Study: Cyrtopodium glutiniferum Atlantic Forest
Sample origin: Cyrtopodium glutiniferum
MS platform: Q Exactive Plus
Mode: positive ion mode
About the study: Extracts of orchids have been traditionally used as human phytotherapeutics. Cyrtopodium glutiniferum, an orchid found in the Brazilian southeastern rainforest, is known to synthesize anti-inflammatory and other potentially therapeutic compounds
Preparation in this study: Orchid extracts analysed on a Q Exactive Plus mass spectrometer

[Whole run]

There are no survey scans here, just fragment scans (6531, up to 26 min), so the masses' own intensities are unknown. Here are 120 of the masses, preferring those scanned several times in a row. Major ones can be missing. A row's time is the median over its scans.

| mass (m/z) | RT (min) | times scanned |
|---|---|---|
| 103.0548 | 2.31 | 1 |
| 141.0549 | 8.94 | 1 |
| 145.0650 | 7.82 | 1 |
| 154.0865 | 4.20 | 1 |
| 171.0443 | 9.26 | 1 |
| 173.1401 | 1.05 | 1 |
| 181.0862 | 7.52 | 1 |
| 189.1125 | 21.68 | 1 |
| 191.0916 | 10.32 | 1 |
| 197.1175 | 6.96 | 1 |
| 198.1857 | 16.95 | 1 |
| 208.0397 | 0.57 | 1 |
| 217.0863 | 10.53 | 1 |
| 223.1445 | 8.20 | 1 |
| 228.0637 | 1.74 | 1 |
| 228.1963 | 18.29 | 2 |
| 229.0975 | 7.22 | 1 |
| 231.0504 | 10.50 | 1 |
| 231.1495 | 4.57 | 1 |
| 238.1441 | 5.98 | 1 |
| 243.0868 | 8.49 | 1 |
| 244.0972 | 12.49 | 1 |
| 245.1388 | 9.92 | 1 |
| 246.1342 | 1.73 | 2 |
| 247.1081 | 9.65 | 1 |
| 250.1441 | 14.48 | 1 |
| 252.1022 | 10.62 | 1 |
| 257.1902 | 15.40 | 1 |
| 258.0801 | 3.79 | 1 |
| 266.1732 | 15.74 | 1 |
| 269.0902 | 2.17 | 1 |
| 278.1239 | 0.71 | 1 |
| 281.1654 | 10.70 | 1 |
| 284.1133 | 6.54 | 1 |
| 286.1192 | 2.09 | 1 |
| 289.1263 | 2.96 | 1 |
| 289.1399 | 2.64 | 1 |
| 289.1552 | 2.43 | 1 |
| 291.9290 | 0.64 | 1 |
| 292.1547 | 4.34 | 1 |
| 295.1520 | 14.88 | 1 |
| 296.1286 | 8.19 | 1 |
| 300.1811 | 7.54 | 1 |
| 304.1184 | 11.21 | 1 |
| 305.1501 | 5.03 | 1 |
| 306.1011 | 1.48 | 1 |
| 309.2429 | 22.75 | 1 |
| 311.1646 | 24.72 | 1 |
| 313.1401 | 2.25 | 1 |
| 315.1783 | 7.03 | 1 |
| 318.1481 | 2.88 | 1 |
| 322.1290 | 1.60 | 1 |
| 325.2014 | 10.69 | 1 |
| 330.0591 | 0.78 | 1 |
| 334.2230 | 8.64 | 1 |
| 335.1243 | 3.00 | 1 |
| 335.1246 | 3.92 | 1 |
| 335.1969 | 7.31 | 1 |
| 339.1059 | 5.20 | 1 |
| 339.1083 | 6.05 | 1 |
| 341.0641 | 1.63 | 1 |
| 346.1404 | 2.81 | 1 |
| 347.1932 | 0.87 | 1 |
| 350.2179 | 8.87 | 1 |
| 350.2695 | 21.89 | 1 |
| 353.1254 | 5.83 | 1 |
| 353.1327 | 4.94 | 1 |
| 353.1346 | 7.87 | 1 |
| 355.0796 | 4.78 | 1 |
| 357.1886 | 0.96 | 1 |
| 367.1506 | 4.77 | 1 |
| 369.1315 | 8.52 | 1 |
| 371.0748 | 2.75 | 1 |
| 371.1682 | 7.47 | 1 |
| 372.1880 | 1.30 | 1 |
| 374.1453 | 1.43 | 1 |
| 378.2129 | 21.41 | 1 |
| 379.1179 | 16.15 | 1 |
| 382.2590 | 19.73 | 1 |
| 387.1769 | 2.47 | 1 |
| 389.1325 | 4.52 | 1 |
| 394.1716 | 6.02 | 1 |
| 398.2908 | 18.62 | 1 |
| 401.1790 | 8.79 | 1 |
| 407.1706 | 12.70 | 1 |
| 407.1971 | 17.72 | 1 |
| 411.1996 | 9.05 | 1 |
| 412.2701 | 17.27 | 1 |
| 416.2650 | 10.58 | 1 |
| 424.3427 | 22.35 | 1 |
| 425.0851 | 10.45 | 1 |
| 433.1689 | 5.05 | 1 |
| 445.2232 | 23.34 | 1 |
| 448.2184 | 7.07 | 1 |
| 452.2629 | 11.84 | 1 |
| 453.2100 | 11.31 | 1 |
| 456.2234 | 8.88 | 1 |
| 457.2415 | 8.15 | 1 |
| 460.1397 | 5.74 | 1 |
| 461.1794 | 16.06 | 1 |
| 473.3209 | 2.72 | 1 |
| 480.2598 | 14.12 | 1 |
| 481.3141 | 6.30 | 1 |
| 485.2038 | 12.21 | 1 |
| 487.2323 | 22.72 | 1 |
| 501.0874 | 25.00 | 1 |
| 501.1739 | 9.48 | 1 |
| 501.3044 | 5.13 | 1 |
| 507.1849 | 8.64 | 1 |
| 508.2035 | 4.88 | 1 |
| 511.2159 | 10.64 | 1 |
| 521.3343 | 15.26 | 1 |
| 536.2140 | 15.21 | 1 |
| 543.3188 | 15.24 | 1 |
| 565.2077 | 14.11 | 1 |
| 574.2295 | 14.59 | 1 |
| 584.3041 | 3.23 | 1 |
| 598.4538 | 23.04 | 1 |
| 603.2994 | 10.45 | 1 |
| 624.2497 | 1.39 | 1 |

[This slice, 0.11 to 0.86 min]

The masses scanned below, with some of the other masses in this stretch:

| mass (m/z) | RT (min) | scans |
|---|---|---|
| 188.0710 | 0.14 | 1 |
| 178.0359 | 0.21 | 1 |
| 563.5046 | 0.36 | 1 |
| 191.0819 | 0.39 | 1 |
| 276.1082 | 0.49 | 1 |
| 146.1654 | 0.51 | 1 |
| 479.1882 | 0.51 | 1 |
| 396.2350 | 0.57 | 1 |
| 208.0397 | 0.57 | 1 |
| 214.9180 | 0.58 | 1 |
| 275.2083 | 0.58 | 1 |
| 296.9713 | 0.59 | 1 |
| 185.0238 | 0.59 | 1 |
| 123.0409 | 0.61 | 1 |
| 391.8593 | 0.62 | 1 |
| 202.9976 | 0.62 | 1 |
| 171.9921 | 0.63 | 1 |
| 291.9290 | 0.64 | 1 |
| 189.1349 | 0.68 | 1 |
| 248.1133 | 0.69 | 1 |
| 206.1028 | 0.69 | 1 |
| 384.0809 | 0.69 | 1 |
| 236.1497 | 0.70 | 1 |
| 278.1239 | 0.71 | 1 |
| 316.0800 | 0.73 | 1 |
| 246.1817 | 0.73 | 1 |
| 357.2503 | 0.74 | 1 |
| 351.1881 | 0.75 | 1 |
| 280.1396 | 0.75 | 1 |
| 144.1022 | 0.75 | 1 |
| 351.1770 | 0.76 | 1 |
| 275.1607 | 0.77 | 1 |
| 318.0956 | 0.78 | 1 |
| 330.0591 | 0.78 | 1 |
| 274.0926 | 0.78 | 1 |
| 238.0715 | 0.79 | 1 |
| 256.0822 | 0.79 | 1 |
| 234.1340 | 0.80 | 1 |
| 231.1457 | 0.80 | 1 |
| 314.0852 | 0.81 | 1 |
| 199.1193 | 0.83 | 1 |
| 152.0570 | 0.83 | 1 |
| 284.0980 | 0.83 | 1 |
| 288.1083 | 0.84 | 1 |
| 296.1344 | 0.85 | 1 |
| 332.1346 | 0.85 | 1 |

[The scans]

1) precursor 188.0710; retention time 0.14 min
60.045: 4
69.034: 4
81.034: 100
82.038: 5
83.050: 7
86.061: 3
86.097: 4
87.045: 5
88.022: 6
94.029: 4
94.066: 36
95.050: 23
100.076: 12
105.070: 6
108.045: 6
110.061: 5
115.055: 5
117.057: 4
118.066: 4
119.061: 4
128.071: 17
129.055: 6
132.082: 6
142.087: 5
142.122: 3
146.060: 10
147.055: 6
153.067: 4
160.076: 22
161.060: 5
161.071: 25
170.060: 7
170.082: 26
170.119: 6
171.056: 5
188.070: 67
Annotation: Precursor loses CO to 160.076, C2H2O to 146.060. Small ions: 132.082 C9H10N+, 105.070 C8H9+, 95.050 C6H7O+, 94.066 C6H8N+, 81.034 C5H5O+. Candidate ion formulas, none certain: C11H10NO2+ 0.93.

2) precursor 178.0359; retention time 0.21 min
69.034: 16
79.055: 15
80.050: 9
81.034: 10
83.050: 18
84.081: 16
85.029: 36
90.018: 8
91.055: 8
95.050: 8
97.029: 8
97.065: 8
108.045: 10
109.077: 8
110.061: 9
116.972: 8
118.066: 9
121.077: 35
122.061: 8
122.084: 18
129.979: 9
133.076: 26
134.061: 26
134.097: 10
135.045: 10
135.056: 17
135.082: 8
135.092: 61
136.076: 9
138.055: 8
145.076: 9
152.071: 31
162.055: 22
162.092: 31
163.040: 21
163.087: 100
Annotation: Small ions: 108.045 C6H6NO+.

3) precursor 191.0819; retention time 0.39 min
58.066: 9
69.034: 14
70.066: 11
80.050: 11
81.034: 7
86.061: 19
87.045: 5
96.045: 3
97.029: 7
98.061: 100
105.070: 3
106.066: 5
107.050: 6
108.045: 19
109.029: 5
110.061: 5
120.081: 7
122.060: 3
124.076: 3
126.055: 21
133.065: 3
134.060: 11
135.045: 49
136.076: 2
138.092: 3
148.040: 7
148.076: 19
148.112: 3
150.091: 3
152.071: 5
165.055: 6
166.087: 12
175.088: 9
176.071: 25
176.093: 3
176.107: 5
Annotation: Precursor loses HNCO to 148.076. Tentative composition C10H11N2O2+. Confidence 0.65.

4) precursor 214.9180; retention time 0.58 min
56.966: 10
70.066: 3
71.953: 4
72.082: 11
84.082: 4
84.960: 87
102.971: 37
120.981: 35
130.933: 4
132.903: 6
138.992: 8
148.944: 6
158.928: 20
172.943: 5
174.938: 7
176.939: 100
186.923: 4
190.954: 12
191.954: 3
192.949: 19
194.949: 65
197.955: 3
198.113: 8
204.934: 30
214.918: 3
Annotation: Likely inorganic or metal-containing ion. Confidence 0.80.

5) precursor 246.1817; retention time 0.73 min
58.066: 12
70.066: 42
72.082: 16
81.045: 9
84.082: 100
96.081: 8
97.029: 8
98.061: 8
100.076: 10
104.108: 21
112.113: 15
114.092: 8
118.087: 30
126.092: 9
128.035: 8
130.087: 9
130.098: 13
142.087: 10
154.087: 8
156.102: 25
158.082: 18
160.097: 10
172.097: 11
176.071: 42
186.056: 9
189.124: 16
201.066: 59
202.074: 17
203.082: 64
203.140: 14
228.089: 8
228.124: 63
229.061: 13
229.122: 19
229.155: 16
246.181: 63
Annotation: Precursor loses NH3 to 229.155. Tentative composition C11H24N3O3+. Confidence 0.75.

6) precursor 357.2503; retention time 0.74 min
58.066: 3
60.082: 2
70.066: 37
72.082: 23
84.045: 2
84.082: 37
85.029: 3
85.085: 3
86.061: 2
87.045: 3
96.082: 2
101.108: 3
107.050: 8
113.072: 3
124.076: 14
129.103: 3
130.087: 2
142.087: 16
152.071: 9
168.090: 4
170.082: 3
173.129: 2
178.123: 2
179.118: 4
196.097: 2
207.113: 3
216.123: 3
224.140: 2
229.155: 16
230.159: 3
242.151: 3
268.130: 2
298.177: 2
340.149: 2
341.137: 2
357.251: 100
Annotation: Tentative composition C17H33N4O4+. The call may need more than this one scan. Confidence 0.70.

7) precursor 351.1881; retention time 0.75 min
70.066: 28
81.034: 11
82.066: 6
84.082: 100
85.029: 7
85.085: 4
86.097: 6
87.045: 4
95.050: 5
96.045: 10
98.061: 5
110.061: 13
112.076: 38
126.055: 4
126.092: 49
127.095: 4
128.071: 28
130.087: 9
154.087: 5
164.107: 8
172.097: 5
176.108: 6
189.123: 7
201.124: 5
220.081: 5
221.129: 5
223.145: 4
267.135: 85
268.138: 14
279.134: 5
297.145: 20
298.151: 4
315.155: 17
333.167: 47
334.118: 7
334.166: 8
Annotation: Small ions: 128.071 C6H10NO2+, 126.092 C7H12NO+, 112.076 C6H10NO+, 110.061 C6H8NO+, 84.082 C5H10N+. Candidate ion formulas, none certain: C13H27N4O7+ 0.25.

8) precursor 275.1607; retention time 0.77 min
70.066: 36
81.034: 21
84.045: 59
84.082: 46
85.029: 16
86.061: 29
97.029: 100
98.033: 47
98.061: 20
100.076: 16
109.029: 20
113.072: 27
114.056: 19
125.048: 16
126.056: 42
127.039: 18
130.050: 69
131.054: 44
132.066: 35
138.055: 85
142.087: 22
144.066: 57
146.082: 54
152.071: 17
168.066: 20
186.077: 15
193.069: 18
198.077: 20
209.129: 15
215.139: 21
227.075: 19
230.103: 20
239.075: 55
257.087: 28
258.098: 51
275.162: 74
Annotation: Composition C12H23N2O5+; not identified further. Another ion of the same compound would help confirm this. Confidence 0.92.

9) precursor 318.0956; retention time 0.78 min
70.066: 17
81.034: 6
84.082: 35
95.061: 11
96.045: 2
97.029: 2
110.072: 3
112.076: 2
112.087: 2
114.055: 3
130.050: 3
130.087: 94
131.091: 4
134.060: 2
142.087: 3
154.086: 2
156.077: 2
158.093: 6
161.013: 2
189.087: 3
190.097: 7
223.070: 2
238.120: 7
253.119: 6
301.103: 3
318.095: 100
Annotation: C11H21KNO7+; most likely C11H21NO7 as [M+K]+. No structure assigned. Confidence 0.91. Likely class: Carboxylic acids and derivatives. Another ion of the same compound would help confirm this.

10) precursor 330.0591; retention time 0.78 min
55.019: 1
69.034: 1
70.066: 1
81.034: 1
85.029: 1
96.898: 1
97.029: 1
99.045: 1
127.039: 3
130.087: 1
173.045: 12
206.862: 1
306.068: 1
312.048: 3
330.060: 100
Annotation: Tentative composition C11H17KNO8+. Another ion of the same compound would help confirm this. Confidence 0.72.

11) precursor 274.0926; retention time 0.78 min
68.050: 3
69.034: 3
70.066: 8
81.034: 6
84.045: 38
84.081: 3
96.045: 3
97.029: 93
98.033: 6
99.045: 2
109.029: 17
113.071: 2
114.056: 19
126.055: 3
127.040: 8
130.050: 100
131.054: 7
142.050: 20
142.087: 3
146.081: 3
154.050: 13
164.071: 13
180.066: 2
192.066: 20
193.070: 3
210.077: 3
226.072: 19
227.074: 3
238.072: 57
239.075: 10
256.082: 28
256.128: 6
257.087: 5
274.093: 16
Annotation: Composition C11H16NO7+; not identified further. Confidence 0.99.
Possible structures for C11H17NO8 [M+H-H2O]+ (probability): 12% N-Fructosyl pyroglutamate, O=C(O)C1CCC(=O)N1CC1(O)OC(CO)C(O)C1O | 7% O=C(O)C1CCC(=O)N1CC1(O)OCC(O)C(O)C1O | 4% O=C(CN1C(=O)CCC1C(=O)O)C(O)C(O)C(O)CO | 77% not listed

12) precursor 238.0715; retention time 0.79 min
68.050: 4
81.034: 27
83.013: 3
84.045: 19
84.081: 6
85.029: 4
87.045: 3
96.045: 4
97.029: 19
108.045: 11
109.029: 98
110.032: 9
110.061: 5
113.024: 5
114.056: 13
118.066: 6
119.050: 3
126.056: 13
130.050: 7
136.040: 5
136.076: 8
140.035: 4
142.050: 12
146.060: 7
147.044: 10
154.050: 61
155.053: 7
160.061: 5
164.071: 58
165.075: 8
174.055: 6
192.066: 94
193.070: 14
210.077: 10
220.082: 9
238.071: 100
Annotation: Peaks explained: 192.066 C10H10NO3+, 164.071 C9H10NO2+, 154.050 C7H8NO3+, 109.029 C6H5O2+. Composition C11H12NO5+; not identified further. Confidence 1.00. Likely class: Carboxylic acids and derivatives.

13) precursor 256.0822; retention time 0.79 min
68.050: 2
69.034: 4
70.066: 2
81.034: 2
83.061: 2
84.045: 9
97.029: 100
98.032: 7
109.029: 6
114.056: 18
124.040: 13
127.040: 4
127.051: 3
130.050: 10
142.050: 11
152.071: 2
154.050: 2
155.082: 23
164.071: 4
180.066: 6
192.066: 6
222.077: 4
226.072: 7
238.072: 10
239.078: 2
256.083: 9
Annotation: Peaks explained: 114.056 C5H8NO2+, 97.029 C5H5O2+. Composition C11H14NO6+; not identified further. Confidence 0.99.

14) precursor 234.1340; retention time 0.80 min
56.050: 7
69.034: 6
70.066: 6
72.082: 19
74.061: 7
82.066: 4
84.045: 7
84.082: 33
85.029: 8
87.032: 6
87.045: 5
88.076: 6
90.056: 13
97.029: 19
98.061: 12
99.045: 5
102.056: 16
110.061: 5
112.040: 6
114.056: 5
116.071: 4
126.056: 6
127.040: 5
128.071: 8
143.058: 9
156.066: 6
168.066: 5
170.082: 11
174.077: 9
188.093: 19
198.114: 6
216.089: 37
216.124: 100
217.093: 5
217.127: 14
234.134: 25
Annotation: Composition C10H20NO5+; not identified further. Confidence 0.98.

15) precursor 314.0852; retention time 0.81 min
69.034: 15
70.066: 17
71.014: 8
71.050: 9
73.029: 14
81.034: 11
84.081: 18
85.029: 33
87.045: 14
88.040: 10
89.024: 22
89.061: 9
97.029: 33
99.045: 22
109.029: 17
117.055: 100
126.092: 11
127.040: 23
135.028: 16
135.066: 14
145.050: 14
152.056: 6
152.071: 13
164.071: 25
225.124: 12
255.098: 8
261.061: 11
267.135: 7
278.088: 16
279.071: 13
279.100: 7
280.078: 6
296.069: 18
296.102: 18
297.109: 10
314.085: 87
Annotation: Composition C11H17NNaO8+; not identified further. Another ion of the same compound would help confirm this. Confidence 0.94.

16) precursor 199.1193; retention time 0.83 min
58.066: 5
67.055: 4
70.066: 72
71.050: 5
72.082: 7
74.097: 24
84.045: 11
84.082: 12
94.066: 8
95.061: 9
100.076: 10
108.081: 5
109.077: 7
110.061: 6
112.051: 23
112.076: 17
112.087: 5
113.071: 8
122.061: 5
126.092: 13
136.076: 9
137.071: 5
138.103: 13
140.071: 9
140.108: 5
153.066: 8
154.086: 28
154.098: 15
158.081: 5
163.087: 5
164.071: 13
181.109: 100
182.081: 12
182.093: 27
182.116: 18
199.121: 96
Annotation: Composition C8H15N4O2+; not identified further. Confidence 0.96.

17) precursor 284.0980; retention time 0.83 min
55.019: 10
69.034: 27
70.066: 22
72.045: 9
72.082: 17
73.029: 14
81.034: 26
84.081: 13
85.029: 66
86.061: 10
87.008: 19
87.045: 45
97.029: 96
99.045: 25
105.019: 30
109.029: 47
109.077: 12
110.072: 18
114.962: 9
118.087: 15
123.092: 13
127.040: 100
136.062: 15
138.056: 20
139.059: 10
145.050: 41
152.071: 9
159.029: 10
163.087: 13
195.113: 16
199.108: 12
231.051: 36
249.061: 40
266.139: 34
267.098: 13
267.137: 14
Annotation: Peaks explained: 127.040 C6H7O3+, 109.029 C6H5O2+, 97.029 C5H5O2+, 85.029 C4H5O2+. Composition C9H18NO9+; not identified further. Confidence 1.00.

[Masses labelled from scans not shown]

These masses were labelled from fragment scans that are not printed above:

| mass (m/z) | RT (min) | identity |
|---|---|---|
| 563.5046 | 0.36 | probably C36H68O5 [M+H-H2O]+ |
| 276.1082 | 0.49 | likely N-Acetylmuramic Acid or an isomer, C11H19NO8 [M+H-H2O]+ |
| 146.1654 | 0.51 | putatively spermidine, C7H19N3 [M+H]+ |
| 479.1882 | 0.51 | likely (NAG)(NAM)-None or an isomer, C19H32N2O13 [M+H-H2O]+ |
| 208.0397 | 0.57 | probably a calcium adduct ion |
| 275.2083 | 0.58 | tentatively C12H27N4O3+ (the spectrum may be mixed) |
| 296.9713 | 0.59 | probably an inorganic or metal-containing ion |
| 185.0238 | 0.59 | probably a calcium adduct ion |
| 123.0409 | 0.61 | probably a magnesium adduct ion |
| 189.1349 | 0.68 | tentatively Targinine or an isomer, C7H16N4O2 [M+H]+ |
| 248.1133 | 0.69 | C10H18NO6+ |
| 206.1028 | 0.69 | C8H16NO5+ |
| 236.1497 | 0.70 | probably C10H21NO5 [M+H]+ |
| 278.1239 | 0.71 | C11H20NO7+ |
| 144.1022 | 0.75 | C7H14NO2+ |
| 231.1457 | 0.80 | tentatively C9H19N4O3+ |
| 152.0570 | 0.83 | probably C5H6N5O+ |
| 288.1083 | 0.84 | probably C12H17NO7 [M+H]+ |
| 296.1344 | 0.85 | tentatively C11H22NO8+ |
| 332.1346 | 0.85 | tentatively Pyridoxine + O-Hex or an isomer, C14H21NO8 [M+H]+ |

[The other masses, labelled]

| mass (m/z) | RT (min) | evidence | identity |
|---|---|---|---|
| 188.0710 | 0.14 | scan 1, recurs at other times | unknown (perhaps background, or a peak's tail) |
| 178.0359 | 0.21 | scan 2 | unknown |
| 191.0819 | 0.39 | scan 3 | tentatively C10H11N2O2+ |
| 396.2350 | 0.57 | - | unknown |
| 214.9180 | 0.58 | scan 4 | probably an inorganic or metal-containing ion |
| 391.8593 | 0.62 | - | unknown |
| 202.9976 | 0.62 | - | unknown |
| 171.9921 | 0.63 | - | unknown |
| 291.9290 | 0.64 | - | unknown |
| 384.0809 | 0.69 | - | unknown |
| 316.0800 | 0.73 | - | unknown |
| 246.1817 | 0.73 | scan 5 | tentatively C11H24N3O3+ |
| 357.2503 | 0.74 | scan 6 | tentatively C17H33N4O4+ |
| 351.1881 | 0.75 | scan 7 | unknown |
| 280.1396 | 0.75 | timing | probably [M+H]+ of the molecule that gives 318.0956 (C11H21NO7) |
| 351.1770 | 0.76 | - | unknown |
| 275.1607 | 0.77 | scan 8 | probably C12H23N2O5+ |
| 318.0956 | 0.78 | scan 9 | probably C11H21NO7 [M+K]+ |
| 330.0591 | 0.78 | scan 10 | tentatively C11H17KNO8+ |
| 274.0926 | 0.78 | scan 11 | C11H16NO7+ |
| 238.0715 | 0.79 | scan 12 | C11H12NO5+ |
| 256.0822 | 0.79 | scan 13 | C11H14NO6+ |
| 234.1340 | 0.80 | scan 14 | C10H20NO5+ |
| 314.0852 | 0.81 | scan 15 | probably C11H17NNaO8+ |
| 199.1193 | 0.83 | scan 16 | C8H15N4O2+ |
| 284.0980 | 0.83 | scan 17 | C9H18NO9+ |

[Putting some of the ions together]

- At 0.78 min, 2 masses probably come from one molecule, C11H21NO7: 318.0956 [M+K]+ and 280.1396 [M+H]+.